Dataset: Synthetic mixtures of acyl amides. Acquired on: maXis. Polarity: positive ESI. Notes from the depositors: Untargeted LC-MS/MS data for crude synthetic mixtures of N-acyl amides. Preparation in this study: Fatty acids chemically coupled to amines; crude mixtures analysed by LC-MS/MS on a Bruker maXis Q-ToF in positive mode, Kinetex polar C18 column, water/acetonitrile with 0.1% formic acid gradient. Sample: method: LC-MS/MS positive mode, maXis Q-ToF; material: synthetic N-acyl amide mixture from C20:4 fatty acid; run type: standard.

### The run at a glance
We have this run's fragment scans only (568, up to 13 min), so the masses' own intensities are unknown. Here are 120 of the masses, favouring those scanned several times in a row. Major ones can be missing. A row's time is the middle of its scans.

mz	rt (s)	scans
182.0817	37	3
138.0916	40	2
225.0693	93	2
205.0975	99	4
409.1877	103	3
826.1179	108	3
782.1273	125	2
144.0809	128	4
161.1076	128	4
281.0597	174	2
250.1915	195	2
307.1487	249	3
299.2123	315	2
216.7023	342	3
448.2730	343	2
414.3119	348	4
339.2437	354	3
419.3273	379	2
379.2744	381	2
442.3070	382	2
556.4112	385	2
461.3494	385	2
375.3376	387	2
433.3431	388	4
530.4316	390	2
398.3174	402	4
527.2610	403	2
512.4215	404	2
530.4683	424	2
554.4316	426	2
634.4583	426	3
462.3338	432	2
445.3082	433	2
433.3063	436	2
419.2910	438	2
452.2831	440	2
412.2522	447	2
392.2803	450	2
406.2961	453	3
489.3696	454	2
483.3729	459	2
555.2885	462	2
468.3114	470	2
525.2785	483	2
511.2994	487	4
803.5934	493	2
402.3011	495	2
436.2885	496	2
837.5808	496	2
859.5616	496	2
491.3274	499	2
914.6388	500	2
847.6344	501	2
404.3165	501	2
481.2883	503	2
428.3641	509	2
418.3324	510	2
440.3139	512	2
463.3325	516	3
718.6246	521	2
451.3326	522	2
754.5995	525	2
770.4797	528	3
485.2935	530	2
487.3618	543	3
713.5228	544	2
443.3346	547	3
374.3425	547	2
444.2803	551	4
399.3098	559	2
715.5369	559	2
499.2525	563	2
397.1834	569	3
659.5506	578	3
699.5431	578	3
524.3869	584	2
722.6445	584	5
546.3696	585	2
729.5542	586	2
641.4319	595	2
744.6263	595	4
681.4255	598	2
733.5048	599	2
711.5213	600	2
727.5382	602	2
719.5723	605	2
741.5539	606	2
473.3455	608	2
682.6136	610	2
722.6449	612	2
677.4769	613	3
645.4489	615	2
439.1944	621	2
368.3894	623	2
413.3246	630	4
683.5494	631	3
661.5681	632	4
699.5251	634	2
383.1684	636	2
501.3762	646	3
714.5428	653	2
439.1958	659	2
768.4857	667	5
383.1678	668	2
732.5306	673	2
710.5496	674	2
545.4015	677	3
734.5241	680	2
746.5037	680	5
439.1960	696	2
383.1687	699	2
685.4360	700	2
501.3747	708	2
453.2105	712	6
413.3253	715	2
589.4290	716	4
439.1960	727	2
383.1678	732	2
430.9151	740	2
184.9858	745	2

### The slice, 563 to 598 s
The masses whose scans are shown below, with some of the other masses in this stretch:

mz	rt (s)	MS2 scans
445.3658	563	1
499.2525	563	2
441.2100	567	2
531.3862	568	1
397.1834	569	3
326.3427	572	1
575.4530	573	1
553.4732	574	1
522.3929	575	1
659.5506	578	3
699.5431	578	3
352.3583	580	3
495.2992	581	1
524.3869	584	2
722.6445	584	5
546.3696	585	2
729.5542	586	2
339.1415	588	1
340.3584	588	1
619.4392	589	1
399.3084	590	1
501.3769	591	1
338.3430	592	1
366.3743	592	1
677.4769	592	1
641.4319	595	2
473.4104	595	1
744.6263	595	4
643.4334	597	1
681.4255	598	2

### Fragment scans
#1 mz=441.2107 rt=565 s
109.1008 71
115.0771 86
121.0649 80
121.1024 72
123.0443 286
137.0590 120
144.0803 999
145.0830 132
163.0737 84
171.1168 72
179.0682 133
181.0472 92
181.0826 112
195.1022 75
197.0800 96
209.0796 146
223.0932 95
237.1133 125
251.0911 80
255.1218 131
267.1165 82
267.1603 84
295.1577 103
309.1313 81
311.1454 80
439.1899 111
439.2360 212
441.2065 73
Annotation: Low-mass fragments fit 171.1168 C13H15+, 123.0443 C7H7O2+, 121.0649 C8H9O+, 109.1008 C8H13+. Formula: undetermined. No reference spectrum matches.

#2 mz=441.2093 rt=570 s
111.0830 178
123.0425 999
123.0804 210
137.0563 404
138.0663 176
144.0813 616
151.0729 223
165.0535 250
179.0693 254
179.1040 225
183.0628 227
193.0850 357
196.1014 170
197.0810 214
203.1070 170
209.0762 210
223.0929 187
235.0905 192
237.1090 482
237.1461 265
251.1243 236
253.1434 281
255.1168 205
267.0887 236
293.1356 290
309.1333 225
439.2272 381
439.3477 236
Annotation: Low-mass fragments fit 138.0663 C6H8N3O+, 123.0804 C8H11O+. Formula: undetermined. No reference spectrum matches.

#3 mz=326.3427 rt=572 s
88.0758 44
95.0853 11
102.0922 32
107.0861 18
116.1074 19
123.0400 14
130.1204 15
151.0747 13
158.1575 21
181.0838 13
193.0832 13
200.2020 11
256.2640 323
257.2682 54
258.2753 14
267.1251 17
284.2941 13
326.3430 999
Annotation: C21H44NO+; most likely C21H43NO as [M+H]+. No structure assigned. Likely class: Fatty Acyls.
Possible structures for C21H43NO [M+H]+ (probability): amylamine-C16:0, CCCCCCCCCCCCCCCC(=O)NCCCCC, p=0.16; N-(3-methylbutyl)hexadecanamide, CCCCCCCCCCCCCCCC(=O)NCCC(C)C, p=0.10; CCCCCCCCCCCCCCCC(=O)NCC(C)CC (in silico), p=0.06; none of these, p=0.68
Peak formulas, by exact mass: m/z 88.0758 C4H10NO+; m/z 102.0922 C5H12NO+; m/z 107.0861 C8H11+; m/z 116.1074 C6H14NO+; m/z 256.2640 C16H34NO+ loss of C5H10; m/z 326.3430 precursor

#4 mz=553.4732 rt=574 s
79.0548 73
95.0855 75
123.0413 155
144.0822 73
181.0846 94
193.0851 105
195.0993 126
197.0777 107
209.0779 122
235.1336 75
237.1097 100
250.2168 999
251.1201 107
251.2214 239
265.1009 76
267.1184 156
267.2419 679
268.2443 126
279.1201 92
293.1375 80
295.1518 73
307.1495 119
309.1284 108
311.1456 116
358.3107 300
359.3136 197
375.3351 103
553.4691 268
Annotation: Low-mass fragments fit 95.0855 C7H11+, 79.0548 C6H7+. Formula: undetermined. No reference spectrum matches.

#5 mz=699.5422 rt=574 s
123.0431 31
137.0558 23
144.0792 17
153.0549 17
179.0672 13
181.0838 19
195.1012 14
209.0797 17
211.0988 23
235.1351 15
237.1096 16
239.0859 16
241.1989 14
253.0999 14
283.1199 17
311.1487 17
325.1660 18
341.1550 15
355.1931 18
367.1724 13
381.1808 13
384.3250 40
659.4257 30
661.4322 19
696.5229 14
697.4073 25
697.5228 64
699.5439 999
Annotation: Low-mass fragments fit 153.0549 C8H9O3+. Formula: undetermined. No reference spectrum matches.

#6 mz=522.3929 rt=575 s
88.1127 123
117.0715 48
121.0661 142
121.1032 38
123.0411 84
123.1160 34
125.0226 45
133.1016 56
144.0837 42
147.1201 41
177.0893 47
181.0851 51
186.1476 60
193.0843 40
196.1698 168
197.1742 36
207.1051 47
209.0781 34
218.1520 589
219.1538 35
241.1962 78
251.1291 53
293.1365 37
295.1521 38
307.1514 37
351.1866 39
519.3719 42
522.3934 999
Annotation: Low-mass fragments fit 133.1016 C10H13+, 88.1127 C5H14N+. Formula: undetermined. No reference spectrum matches.

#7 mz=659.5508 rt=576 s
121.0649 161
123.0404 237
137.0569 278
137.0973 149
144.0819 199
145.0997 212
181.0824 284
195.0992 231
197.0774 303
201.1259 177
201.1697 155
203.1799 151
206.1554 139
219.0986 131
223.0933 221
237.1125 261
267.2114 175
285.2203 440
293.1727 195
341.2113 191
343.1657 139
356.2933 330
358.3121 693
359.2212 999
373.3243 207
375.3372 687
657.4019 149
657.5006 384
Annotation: Low-mass fragments fit 121.0649 C8H9O+. Formula: undetermined. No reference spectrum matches.

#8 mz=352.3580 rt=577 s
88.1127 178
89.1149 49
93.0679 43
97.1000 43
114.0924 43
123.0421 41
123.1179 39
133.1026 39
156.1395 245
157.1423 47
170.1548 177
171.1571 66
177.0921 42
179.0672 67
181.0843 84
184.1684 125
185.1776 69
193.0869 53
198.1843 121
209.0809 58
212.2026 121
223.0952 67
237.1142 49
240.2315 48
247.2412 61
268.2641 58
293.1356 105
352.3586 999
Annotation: Likely amylamine-C18:1, CCCCCCCCC=CCCCCCCCC(=O)NCCCCC or a close isomer (C23H45NO, [M+H]+).

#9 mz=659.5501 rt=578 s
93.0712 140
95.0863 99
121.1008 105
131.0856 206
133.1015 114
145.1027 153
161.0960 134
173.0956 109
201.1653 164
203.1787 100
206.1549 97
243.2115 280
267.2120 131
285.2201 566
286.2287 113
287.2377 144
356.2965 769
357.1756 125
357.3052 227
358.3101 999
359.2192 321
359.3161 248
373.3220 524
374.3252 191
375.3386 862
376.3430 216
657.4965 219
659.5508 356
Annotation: Low-mass fragments fit 133.1015 C10H13+, 131.0856 C10H11+, 121.1008 C9H13+, 95.0863 C7H11+. Formula: undetermined. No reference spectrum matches.

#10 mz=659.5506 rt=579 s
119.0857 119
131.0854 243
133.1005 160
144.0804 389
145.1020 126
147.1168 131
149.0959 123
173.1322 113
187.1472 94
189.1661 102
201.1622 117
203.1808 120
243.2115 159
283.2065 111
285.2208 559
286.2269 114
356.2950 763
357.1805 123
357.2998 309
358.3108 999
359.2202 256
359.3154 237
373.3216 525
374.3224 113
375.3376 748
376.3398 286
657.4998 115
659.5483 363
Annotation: Low-mass fragments fit 173.1322 C13H17+, 149.0959 C10H13O+, 147.1168 C11H15+, 145.1020 C11H13+, 131.0854 C10H11+, 119.0857 C9H11+. Formula: undetermined. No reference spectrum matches.

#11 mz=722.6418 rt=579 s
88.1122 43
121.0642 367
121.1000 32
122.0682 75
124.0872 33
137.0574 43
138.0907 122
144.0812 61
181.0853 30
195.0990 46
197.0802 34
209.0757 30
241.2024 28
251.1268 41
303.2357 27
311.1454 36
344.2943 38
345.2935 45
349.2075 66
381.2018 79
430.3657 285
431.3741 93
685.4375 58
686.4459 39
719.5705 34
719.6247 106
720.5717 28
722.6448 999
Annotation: Low-mass fragments fit 124.0872 C6H10N3+, 88.1122 C5H14N+. Formula: undetermined. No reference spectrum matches.

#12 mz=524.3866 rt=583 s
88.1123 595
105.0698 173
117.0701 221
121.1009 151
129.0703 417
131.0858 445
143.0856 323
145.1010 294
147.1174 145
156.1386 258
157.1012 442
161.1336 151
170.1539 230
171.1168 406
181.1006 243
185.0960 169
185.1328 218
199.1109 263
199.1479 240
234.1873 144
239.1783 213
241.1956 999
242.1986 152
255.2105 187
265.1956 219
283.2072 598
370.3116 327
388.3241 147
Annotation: Tentative formulas, best first: C30H55NO4P+ 0.74. If right, neutral C30H54NO4P, [M+H]+. Assuming C30H55NO4P+: peaks explained: 370.3116 C25H40NO+, 265.1956 C20H25+, 255.2105 C19H27+, 241.1956 C18H25+, 239.1783 C11H28O3P+, 199.1479 C15H19+, 185.1328 C14H17+, 185.0960 C13H13O+, 181.1006 C14H13+, 171.1168 C13H15+, 170.1539 C10H20NO+, 161.1336 C12H17+, 157.1012 C12H13+, 156.1386 C9H18NO+, 147.1174 C11H15+, 145.1010 C11H13+, 143.0856 C11H11+, 131.0858 C10H11+, 129.0703 C10H9+, 121.1009 C9H13+, 117.0701 C9H9+, 105.0698 C8H9+, 88.1123 C5H14N+. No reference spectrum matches.

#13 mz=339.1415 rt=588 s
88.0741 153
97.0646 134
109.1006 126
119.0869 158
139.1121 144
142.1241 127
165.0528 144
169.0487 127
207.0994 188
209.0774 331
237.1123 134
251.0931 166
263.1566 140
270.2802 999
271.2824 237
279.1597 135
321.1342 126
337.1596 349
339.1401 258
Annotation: Neutral losses: C5H8O4 to 207.0994. Low-mass fragments fit 139.1121 C9H15O+, 97.0646 C6H9O+. Formula: undetermined. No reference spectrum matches.

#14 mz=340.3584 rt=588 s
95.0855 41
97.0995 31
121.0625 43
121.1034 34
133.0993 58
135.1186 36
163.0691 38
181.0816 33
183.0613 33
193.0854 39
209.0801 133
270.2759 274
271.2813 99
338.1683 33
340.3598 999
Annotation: Ion formula C22H46NO+; adduct and structure open. This scan alone may not settle the call.

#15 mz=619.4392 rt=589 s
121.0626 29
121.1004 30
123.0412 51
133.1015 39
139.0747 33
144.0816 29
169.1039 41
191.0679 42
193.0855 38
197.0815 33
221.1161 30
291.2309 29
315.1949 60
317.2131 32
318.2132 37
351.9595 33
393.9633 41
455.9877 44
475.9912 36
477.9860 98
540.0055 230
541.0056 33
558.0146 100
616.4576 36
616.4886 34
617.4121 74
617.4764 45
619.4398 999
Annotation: Low-mass fragments fit 133.1015 C10H13+. Formula: undetermined. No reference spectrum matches.

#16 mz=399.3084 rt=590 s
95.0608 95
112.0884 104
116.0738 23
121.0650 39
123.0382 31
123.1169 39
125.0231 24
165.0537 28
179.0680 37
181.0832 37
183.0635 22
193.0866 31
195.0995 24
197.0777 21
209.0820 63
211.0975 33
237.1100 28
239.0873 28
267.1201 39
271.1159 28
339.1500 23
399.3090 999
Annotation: Low-mass fragments fit 123.1169 C9H15+, 121.0650 C8H9O+, 95.0608 C5H7N2+. Formula: undetermined. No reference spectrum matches.

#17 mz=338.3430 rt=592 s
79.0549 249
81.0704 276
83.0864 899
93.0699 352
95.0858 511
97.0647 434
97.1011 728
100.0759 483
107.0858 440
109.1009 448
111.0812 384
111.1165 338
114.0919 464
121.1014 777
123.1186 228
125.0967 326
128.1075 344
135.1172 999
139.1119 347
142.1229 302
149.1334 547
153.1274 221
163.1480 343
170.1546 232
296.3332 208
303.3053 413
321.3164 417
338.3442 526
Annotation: Ion formula C22H44NO+; adduct and structure open. Likely class: Fatty Acyls.
Peak formulas, by exact mass: m/z 79.0549 C6H7+; m/z 81.0704 C6H9+; m/z 83.0864 C6H11+; m/z 93.0699 C7H9+; m/z 95.0858 C7H11+; m/z 97.0647 C6H9O+; m/z 97.1011 C7H13+; m/z 100.0759 C5H10NO+; m/z 107.0858 C8H11+; m/z 109.1009 C8H13+; m/z 111.0812 C7H11O+; m/z 111.1165 C8H15+; m/z 114.0919 C6H12NO+; m/z 121.1014 C9H13+; m/z 125.0967 C8H13O+; m/z 128.1075 C7H14NO+; m/z 135.1172 C10H15+; m/z 139.1119 C9H15O+; m/z 142.1229 C8H16NO+; m/z 149.1334 C11H17+; m/z 153.1274 C10H17O+; m/z 163.1480 C12H19+; m/z 170.1546 C10H20NO+; m/z 303.3053 C22H39+ loss of H2O + NH3; m/z 321.3164 C22H41O+ loss of NH3; m/z 338.3442 precursor

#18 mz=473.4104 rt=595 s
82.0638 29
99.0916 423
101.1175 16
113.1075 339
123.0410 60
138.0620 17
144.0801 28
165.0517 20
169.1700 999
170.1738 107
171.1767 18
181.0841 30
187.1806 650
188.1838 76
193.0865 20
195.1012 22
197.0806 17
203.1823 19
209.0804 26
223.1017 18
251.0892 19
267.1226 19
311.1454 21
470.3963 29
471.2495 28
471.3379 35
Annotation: Ion formula probably C30H53N2O2+.
Peak formulas, by exact mass: m/z 99.0916 C5H11N2+; m/z 113.1075 C6H13N2+; m/z 169.1700 C10H21N2+; m/z 187.1806 C10H23N2O+

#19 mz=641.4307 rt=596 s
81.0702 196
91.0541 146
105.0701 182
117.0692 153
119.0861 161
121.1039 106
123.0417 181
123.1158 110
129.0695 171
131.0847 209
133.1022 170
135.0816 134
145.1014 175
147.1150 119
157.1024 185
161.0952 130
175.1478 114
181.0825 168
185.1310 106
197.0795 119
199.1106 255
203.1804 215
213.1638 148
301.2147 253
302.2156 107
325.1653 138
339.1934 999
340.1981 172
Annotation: Low-mass fragments fit 145.1014 C11H13+, 129.0695 C10H9+, 119.0861 C9H11+, 105.0701 C8H9+, 91.0541 C7H7+, 81.0702 C6H9+. Formula: undetermined. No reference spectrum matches.

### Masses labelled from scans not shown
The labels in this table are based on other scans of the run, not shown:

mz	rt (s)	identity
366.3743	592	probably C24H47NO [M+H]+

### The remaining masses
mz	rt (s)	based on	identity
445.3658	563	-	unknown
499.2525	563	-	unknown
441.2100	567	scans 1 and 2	unknown
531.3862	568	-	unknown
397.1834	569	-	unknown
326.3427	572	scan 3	probably C21H43NO [M+H]+
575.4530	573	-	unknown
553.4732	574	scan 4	unknown
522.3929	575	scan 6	unknown
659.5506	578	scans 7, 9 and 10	unknown
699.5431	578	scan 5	unknown
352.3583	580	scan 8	likely amylamine-C18:1 or an isomer, C23H45NO [M+H]+, usually a lab contaminant
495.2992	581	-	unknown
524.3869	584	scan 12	unknown
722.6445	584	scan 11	unknown
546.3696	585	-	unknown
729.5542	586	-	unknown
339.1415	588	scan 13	unknown
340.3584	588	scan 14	probably C22H46NO+
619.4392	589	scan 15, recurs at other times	unknown (perhaps background, or a peak's tail)
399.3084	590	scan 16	unknown
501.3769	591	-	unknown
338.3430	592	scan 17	C22H44NO+
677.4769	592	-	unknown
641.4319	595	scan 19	unknown
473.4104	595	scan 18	tentatively C30H53N2O2+
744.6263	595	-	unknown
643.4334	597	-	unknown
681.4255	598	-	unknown